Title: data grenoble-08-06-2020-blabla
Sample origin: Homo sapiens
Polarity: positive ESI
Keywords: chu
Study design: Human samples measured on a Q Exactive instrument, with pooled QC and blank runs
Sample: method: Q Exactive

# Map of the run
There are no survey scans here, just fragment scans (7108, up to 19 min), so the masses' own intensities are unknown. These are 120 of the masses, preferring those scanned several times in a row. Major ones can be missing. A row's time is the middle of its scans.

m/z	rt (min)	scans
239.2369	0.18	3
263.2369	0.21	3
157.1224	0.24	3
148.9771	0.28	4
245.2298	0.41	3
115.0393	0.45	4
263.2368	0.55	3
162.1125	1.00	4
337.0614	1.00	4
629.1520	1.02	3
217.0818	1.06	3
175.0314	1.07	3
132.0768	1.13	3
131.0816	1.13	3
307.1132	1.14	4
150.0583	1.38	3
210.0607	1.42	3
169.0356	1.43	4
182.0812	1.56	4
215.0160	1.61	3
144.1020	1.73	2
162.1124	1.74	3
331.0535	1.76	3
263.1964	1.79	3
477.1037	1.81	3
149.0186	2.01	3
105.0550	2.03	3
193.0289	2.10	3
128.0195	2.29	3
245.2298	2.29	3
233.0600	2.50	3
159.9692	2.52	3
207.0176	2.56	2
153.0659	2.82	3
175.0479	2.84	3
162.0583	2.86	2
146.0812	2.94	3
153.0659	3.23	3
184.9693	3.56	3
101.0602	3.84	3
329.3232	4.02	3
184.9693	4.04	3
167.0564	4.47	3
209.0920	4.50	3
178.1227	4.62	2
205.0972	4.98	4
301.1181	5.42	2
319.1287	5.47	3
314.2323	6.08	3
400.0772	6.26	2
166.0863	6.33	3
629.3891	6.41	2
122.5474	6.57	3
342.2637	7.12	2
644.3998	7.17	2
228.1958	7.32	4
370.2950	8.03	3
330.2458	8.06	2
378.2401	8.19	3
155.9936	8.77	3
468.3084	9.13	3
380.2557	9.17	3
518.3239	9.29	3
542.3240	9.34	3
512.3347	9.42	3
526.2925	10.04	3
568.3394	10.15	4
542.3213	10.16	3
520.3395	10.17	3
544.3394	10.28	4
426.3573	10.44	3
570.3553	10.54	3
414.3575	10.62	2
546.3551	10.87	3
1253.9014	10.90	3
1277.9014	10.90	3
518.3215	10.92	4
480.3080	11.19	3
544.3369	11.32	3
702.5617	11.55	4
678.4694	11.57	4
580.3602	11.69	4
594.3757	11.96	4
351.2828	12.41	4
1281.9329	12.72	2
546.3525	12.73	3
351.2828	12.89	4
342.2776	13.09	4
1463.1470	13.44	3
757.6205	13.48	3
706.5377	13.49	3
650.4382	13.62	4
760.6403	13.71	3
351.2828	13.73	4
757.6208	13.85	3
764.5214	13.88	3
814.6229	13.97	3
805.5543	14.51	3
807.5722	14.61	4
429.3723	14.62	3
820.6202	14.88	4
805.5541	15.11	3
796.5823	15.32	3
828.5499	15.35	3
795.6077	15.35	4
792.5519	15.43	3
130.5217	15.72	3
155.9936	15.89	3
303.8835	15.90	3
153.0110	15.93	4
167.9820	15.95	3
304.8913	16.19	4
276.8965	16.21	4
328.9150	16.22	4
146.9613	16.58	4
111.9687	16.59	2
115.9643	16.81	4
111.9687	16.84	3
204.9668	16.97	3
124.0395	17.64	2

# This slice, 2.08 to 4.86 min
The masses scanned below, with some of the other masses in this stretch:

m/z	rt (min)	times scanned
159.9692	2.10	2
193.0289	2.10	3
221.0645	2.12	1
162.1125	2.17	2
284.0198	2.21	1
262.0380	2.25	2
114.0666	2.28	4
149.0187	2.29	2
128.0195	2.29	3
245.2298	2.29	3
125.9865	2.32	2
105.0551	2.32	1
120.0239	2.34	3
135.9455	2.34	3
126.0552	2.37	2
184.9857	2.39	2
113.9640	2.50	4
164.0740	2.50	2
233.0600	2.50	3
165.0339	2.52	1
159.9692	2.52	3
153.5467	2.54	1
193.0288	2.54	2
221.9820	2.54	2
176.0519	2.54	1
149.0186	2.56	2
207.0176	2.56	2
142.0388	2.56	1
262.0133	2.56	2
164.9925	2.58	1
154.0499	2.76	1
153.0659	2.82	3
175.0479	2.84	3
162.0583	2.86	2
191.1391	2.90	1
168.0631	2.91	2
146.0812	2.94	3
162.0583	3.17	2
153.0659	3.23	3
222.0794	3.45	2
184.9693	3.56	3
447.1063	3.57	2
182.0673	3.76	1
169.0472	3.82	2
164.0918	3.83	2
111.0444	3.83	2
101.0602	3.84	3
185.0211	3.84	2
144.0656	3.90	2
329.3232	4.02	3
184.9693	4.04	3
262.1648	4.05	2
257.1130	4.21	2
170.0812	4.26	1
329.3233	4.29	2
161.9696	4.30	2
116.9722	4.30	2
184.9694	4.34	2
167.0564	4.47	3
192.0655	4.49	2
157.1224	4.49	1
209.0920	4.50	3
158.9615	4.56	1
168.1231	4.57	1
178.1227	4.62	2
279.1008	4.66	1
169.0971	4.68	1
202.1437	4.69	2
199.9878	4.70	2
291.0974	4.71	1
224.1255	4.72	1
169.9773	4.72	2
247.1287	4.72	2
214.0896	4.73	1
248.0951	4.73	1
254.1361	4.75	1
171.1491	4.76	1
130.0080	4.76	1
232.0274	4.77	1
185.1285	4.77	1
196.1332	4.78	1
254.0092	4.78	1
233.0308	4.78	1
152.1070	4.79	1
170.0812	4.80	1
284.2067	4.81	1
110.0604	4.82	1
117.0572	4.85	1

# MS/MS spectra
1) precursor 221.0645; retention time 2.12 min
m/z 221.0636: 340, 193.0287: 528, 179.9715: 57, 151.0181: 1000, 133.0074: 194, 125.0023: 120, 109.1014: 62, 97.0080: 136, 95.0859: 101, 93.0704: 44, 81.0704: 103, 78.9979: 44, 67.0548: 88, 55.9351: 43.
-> Ion formula C7H10N4NaO3+; adduct and structure open. Another ion of the same compound would help confirm this. Some main peaks are unassigned, so the spectrum may be mixed.

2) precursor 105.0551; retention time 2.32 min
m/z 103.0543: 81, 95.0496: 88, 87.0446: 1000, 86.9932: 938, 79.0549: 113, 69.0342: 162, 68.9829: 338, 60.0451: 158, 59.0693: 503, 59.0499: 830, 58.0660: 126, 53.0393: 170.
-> Neutral losses: H2O to 87.0446, 2 H2O to 69.0342, CH2O2 to 59.0499. Fragments with one fitting formula: 87.0446 C4H7O2+.

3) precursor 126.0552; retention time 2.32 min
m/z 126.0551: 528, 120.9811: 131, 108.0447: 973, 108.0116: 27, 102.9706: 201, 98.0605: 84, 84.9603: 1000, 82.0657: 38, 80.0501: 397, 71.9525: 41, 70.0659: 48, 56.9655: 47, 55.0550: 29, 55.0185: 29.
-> C6H8NO2+; most likely C6H7NO2 as [M+H]+. No structure assigned. Class: Phenols.
Possible structures for C6H7NO2 [M+H]+ (probability):
4-aminobenzene-1,3-diol, Nc1ccc(O)cc1O (0.09)
4-Aminocatechol, Nc1ccc(O)c(O)c1 (0.09)
3-aminobenzene-1,2-diol, Nc1cccc(O)c1O (0.07)
2-aminobenzene-1,3-diol, Nc1c(O)cccc1O (0.05)
aminohydroquinone, Nc1cc(O)ccc1O (0.04)
other (0.66)
Peaks:
70.0659 C4H8N+ (loss of C2O2)
80.0501 C5H6N+ (loss of CH2O2)
98.0605 C5H8NO+ (loss of CO)
108.0447 C6H6NO+ (loss of H2O)
126.0551 C6H8NO2+ (precursor)

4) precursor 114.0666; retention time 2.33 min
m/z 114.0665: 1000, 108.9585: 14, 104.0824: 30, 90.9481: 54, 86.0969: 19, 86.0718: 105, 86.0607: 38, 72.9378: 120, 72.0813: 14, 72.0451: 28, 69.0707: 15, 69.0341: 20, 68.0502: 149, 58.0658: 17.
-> Tentative composition C4H8N3O+.

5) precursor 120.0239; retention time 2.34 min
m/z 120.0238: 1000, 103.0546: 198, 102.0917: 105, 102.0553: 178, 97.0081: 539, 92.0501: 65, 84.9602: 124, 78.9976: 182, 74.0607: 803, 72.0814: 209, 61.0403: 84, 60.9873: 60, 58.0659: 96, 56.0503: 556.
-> Not annotated.

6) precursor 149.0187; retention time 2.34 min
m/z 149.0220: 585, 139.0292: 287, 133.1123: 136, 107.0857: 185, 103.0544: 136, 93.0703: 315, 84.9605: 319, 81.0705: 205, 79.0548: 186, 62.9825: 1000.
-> Unassigned.

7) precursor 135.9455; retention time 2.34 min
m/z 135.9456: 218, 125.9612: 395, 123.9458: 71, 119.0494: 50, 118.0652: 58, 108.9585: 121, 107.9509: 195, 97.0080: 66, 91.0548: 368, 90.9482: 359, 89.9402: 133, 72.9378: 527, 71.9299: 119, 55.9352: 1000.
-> Reads as inorganic or metal-containing ion.

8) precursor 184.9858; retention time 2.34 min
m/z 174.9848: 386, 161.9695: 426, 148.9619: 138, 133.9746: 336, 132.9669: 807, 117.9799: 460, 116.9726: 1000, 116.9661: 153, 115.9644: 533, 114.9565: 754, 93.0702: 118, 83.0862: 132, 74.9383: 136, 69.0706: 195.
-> Reads as inorganic or metal-containing ion.

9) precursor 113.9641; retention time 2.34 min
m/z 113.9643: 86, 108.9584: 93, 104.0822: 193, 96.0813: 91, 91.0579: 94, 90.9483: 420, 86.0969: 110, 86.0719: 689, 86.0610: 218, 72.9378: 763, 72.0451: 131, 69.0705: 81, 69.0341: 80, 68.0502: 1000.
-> Probably not a sample metabolite as such: iron adduct ion, FeC2H4NO+.

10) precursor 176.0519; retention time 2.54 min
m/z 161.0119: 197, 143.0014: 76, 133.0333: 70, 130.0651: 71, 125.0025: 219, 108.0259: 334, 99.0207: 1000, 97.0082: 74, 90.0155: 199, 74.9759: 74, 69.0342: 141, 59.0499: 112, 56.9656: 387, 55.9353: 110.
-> Fragments with one fitting formula: 130.0651 C9H8N+.

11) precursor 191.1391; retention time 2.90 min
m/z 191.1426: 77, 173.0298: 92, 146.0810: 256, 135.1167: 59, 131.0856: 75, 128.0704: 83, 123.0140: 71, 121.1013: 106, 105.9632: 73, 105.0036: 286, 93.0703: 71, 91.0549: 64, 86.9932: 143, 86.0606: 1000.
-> Ion formula C8H19N2O3+; adduct and structure open.
Peaks:
86.0606 C4H8NO+
91.0549 C7H7+
93.0703 C7H9+
128.0704 C6H10NO2+
146.0810 C6H12NO3+ (loss of C2H7N)

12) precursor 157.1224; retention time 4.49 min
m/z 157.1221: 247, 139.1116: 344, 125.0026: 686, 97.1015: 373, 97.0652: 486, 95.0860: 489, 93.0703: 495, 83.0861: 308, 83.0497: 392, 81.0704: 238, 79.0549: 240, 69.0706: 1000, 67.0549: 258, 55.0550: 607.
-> C9H17O2+; most likely C9H16O2 as [M+H]+. No structure assigned.
Peaks:
55.0550 C4H7+
67.0549 C5H7+ (loss of C4H10O2)
69.0706 C5H9+ (loss of C4H8O2)
79.0549 C6H7+
81.0704 C6H9+ (loss of C3H8O2)
83.0497 C5H7O+ (loss of C4H10O)
83.0861 C6H11+ (loss of C3H6O2)
93.0703 C7H9+
95.0860 C7H11+ (loss of C2H6O2)
97.0652 C6H9O+ (loss of C3H8O)
97.1015 C7H13+ (loss of C2H4O2)
139.1116 C9H15O+ (loss of H2O)
157.1221 C9H17O2+ (precursor)

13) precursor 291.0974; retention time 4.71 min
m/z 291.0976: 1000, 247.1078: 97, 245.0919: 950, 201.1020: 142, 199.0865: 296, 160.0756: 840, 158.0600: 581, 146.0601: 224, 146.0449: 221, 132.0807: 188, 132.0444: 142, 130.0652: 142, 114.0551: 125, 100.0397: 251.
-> C14H15N2O5+; most likely C14H14N2O5 as [M+H]+. No structure assigned.
Peaks:
100.0397 C4H6NO2+
114.0551 C5H8NO2+
130.0652 C9H8N+
132.0444 C8H6NO+
132.0807 C9H10N+
146.0449 C5H8NO4+
146.0601 C9H8NO+
158.0600 C10H8NO+
160.0756 C10H10NO+
199.0865 C12H11N2O+ (loss of C2H4O4)
201.1020 C12H13N2O+ (loss of C2H2O4)
245.0919 C13H13N2O3+ (loss of CH2O2)
247.1078 C13H15N2O3+ (loss of CO2)
291.0976 C14H15N2O5+ (precursor)

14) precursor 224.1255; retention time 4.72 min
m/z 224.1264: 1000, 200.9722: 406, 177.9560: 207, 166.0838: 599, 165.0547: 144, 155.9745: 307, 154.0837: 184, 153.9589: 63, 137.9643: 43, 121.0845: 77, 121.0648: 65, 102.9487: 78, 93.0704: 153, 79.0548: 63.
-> Ion formula C10H19NNaO3+; adduct and structure open. Another ion of the same compound would help confirm this.

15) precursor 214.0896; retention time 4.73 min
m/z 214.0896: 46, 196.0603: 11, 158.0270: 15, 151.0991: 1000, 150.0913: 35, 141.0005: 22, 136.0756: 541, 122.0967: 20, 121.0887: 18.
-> C10H16NO2S+; most likely C10H15NO2S as [M+H]+. No structure assigned. Class: Pyridines and derivatives.
Possible structures for C10H15NO2S [M+H]+ (probability):
4-methoxy-3,5-dimethyl-2-(methylsulfinylmethyl)pyridine, COc1c(C)cnc(CS(C)=O)c1C (0.45)
other (0.55)
Peaks:
136.0756 C8H10NO+ (loss of C2H6OS)
151.0991 C9H13NO+•
214.0896 C10H16NO2S+ (precursor)

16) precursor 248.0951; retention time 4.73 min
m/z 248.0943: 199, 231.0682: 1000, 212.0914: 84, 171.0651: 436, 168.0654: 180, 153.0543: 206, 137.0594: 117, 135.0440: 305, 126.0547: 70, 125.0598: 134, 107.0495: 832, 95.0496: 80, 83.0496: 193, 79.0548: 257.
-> Ion formula C10H18NO4S+; adduct and structure open.
Peaks:
79.0548 C6H7+
83.0496 C5H7O+
95.0496 C6H7O+
107.0495 C7H7O+
125.0598 C7H9O2+
135.0440 C8H7O2+
137.0594 C8H9O2+
153.0543 C8H9O3+
168.0654 C8H10NO3+
171.0651 C8H11O4+ (loss of C2H7NS)
212.0914 C10H14NO4+
248.0943 C10H18NO4S+ (precursor)

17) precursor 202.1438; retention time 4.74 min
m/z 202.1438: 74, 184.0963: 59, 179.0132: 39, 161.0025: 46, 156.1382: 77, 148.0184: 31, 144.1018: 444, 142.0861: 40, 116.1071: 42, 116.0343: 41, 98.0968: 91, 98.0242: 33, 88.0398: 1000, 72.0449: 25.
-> C10H20NO3+; most likely C10H19NO3 as [M+H]+. No structure assigned.
Possible structures for C10H19NO3 [M+H]+ (probability):
CC(=O)CCNC(CC(C)C)C(=O)O (in silico) (0.21)
other (0.79)
Peaks:
88.0398 C3H6NO2+
98.0968 C6H12N+
116.0343 C4H6NO3+ (loss of C6H14)
116.1071 C6H14NO+ (loss of C4H6O2)
142.0861 C7H12NO2+ (loss of C3H8O)
144.1018 C7H14NO2+ (loss of C3H6O)
156.1382 C9H18NO+ (loss of CH2O2)
202.1438 C10H20NO3+ (precursor)

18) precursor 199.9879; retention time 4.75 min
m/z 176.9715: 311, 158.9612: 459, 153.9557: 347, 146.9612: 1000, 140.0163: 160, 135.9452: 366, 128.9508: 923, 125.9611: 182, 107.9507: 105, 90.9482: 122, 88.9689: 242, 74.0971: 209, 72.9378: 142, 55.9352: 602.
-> Reads as inorganic or metal-containing ion.

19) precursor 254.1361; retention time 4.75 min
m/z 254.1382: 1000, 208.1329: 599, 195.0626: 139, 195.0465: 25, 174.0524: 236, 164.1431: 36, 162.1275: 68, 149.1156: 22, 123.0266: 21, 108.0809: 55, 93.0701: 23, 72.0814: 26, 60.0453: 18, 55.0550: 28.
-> Tentative composition C11H21NNaO4+.

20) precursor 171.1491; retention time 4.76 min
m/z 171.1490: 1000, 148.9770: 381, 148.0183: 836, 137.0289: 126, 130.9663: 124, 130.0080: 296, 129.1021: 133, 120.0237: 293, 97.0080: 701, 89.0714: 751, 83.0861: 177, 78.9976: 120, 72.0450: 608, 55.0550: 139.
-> C9H19N2O+; most likely C9H18N2O as [M+H]+. No structure assigned.

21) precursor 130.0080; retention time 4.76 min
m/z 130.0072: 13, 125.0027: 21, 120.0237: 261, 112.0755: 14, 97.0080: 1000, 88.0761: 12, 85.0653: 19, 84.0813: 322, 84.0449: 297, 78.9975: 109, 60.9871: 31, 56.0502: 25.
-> Probably not a sample metabolite as such: aluminium adduct ion, AlC3H5NO3+.

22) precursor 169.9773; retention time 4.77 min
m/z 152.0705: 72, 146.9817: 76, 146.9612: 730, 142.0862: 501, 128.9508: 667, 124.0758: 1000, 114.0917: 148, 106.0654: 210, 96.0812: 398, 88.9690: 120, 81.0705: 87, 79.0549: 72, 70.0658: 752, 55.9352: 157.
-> Probably not a sample metabolite as such: iron adduct ion, FeC4H6N2O2+.

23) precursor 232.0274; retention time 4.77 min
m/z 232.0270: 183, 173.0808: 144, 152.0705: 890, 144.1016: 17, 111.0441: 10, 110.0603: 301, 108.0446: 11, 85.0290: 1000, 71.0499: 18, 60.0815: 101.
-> [M+H]+ of C8H9NO5S, probably Paracetamol sulfate, CC(=O)Nc1ccc(OS(=O)(=O)O)cc1. Class: Organic sulfuric acids and derivatives.
Possible structures for C8H9NO5S [M+H]+ (probability):
Paracetamol sulfate, CC(=O)Nc1ccc(OS(=O)(=O)O)cc1 (0.80)
other (0.20)
Peaks:
85.0290 C4H5O2+
110.0603 C6H8NO+
152.0705 C8H10NO2+ (*Oc1ccc(NC(C)=O)cc1)
232.0270 C8H10NO5S+ (precursor)

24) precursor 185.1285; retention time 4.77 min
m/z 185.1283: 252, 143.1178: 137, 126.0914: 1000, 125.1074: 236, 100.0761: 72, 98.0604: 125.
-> Tentatively N-[3-(2-oxopyrrolidin-1-yl)propyl]acetamide, CC(=O)NCCCN1CCCC1=O or a related isomer (C9H16N2O2, [M+H]+). Class: Pyrrolidines.
Possible structures for C9H16N2O2 [M+H]+ (probability):
N-[3-(2-oxopyrrolidin-1-yl)propyl]acetamide, CC(=O)NCCCN1CCCC1=O (0.45)
other (0.55)
Peaks:
98.0604 C5H8NO+ (loss of C4H9NO)
100.0761 C5H10NO+ (loss of C4H7NO)
125.1074 C7H13N2+ (loss of C2H4O2)
126.0914 C7H12NO+ (loss of C2H5NO)
143.1178 C7H15N2O+ (loss of C2H2O)
185.1283 C9H17N2O2+ (precursor)

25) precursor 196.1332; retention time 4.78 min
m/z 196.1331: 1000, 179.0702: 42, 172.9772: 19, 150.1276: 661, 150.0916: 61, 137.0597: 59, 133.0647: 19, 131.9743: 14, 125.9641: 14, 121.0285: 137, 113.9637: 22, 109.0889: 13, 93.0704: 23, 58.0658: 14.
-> Ion formula C11H18NO2+; adduct and structure open.
Peaks:
137.0597 C8H9O2+ (loss of C3H9N)
150.0916 C9H12NO+ (loss of C2H6O)
150.1276 C10H16N+ (loss of CH2O2)
196.1331 C11H18NO2+ (precursor)

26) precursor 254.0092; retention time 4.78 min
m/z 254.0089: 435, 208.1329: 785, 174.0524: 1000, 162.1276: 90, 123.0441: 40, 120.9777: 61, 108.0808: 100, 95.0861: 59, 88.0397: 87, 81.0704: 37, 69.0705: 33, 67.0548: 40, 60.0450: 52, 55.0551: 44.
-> Comes out with scan 23, and together they fit one molecule, C8H9NO5S, as [M+H]+ there and [M+Na]+ here. [M+Na]+ of C8H9NO5S, probably Paracetamol sulfate, CC(=O)Nc1ccc(OS(=O)(=O)O)cc1. Class: Organic sulfuric acids and derivatives.
Possible structures for C8H9NO5S [M+Na]+ (probability):
Paracetamol sulfate, CC(=O)Nc1ccc(OS(=O)(=O)O)cc1 (0.81)
other (0.19)
Peaks:
55.0551 C4H7+
60.0450 C2H6NO+
88.0397 C3H6NO2+
123.0441 C7H7O2+
174.0524 C8H9NNaO2+ (loss of SO3)
254.0089 C8H9NNaO5S+ (precursor)

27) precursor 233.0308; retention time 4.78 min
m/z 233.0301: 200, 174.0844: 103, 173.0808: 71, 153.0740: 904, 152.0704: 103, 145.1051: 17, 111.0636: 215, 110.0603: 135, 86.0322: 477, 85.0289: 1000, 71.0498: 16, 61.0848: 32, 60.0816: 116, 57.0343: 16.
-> Ion formula C8H10NO5S+; adduct and structure open. What was isolated is the M+1 isotope of that ion.

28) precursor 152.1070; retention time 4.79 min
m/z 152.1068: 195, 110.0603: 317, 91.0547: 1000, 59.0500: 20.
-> C9H14NO+; most likely C9H13NO as [M+H]+. No structure assigned.
Peaks:
91.0547 C7H7+ (loss of C2H7NO)
110.0603 C6H8NO+ (loss of C3H6)
152.1068 C9H14NO+ (precursor)

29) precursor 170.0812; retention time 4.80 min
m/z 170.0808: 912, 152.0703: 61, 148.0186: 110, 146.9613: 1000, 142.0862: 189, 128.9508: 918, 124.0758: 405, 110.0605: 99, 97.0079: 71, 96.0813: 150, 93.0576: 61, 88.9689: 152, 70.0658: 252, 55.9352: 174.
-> Tentative composition C8H12NO3+. Some main peaks are unassigned, so the spectrum may be mixed.

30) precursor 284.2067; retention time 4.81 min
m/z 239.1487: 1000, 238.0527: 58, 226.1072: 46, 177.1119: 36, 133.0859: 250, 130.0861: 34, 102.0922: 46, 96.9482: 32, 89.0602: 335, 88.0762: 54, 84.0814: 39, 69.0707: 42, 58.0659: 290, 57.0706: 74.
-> Ion formula C12H30NO6+; adduct and structure open. Class: Organooxygen compounds. This scan alone may not settle the call.
Peaks:
57.0706 C4H9+
69.0707 C5H9+
89.0602 C4H9O2+
133.0859 C6H13O3+
239.1487 C10H23O6+ (loss of C2H7N)

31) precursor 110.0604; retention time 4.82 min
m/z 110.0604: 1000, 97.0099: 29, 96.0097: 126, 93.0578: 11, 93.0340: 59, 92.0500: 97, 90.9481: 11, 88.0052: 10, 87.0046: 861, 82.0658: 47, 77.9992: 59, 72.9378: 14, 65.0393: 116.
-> C6H8NO+; most likely C6H7NO as [M+H]+. No structure assigned.

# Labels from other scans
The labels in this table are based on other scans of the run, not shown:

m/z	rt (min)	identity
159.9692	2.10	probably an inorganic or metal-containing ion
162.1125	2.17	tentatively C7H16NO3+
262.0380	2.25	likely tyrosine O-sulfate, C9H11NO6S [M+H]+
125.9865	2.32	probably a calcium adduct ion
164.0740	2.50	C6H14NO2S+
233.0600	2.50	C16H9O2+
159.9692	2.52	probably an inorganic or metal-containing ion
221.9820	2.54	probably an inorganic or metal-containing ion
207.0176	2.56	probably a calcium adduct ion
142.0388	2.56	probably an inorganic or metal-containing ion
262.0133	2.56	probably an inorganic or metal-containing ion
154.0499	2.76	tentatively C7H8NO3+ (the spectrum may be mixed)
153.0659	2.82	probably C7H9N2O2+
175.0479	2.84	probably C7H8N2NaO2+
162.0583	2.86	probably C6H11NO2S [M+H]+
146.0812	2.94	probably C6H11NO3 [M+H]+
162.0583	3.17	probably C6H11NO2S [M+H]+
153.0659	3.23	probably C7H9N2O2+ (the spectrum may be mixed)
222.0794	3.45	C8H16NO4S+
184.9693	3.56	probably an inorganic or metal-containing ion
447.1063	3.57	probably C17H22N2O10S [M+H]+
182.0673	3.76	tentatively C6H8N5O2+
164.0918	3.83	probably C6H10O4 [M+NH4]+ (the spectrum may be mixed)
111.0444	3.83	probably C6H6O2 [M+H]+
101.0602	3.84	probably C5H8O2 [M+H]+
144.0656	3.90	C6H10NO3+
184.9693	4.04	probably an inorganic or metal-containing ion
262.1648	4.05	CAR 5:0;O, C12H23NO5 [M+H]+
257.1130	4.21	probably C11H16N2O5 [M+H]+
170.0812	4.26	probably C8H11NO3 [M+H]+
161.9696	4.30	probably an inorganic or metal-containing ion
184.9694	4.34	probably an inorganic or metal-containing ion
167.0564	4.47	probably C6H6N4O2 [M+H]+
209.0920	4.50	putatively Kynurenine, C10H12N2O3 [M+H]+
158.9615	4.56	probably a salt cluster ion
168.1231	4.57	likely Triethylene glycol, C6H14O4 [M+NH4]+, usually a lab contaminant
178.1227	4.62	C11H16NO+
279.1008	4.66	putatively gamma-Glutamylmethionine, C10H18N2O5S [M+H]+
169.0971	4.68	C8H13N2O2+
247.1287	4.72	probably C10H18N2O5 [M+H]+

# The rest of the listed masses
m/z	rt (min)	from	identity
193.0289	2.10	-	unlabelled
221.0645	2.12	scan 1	probably C7H10N4NaO3+ (the spectrum may be mixed)
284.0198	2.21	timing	probably [M+Na]+ of the molecule that gives 262.0380 (likely tyrosine O-sulfate)
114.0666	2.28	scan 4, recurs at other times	tentatively C4H8N3O+ (perhaps background, or a peak's tail)
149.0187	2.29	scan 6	unlabelled
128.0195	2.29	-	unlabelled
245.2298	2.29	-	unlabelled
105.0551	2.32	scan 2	unlabelled
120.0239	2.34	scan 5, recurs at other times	unlabelled (perhaps background, or a peak's tail)
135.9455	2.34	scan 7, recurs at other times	probably an inorganic or metal-containing ion (perhaps background, or a peak's tail)
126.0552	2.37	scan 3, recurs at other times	probably C6H7NO2 [M+H]+ (perhaps background, or a peak's tail)
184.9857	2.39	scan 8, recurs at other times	probably an inorganic or metal-containing ion (perhaps background, or a peak's tail)
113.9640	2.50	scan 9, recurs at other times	probably an iron adduct ion (perhaps background, or a peak's tail)
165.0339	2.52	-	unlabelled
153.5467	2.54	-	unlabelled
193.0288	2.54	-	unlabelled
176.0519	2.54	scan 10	unlabelled
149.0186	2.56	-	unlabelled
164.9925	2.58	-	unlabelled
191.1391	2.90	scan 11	C8H19N2O3+
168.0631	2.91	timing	probably [M+Na]+ of the molecule that gives 146.0812 (C6H11NO3)
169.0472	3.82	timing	probably [M+Na]+ of the molecule that gives 164.0918 (C6H10O4)
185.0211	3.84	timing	probably [M+K]+ of the molecule that gives 164.0918 (C6H10O4)
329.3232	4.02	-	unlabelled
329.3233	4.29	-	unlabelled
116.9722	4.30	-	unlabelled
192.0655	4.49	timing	probably [M+H-NH3]+ of the molecule that gives 209.0920 (putatively Kynurenine)
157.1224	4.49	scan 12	probably C9H16O2 [M+H]+
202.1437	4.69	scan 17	probably C10H19NO3 [M+H]+
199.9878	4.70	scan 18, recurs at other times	probably an inorganic or metal-containing ion (perhaps background, or a peak's tail)
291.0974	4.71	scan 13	probably C14H14N2O5 [M+H]+
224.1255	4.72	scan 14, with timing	probably [M+Na]+ of the molecule that gives 202.1437 (C10H19NO3)
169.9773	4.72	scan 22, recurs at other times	probably an iron adduct ion (perhaps background, or a peak's tail)
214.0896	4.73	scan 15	probably C10H15NO2S [M+H]+
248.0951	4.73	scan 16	C10H18NO4S+
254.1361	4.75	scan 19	tentatively C11H21NNaO4+
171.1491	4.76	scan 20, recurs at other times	probably C9H18N2O [M+H]+ (perhaps background, or a peak's tail)
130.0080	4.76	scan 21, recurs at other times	probably an aluminium adduct ion (perhaps background, or a peak's tail)
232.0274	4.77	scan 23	likely Paracetamol sulfate, C8H9NO5S [M+H]+
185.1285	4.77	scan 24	tentatively N-[3-(2-oxopyrrolidin-1-yl)propyl]acetamide or an isomer, C9H16N2O2 [M+H]+
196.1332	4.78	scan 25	C11H18NO2+
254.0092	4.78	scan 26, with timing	probably [M+Na]+ of the molecule that gives 232.0274 (likely Paracetamol sulfate)
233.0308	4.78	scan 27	perhaps an isotope peak of C8H10NO5S+
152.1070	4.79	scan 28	probably C9H13NO [M+H]+
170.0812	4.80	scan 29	tentatively C8H12NO3+ (the spectrum may be mixed)
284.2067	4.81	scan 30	probably C12H30NO6+
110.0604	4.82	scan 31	probably C6H7NO [M+H]+
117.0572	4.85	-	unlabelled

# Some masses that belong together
- At 2.25 min, 2 masses probably come from one molecule, likely tyrosine O-sulfate (C9H11NO6S): 262.0380 [M+H]+ and 284.0198 [M+Na]+.
- At 2.94 min, 2 masses probably come from one molecule, C6H11NO3: 146.0812 [M+H]+ and 168.0631 [M+Na]+.
- At 3.83 min, 3 masses probably come from one molecule, C6H10O4: 164.0918 [M+NH4]+, 169.0472 [M+Na]+ and 185.0211 [M+K]+.
- At 4.50 min, 2 masses probably come from one molecule, putatively Kynurenine (C10H12N2O3): 209.0920 [M+H]+ and 192.0655 [M+H-NH3]+.
- At 4.69 min, 2 masses probably come from one molecule, C10H19NO3: 202.1437 [M+H]+ and 224.1255 [M+Na]+.
- At 4.77 min, 2 masses probably come from one molecule, likely Paracetamol sulfate (C8H9NO5S): 232.0274 [M+H]+ and 254.0092 [M+Na]+.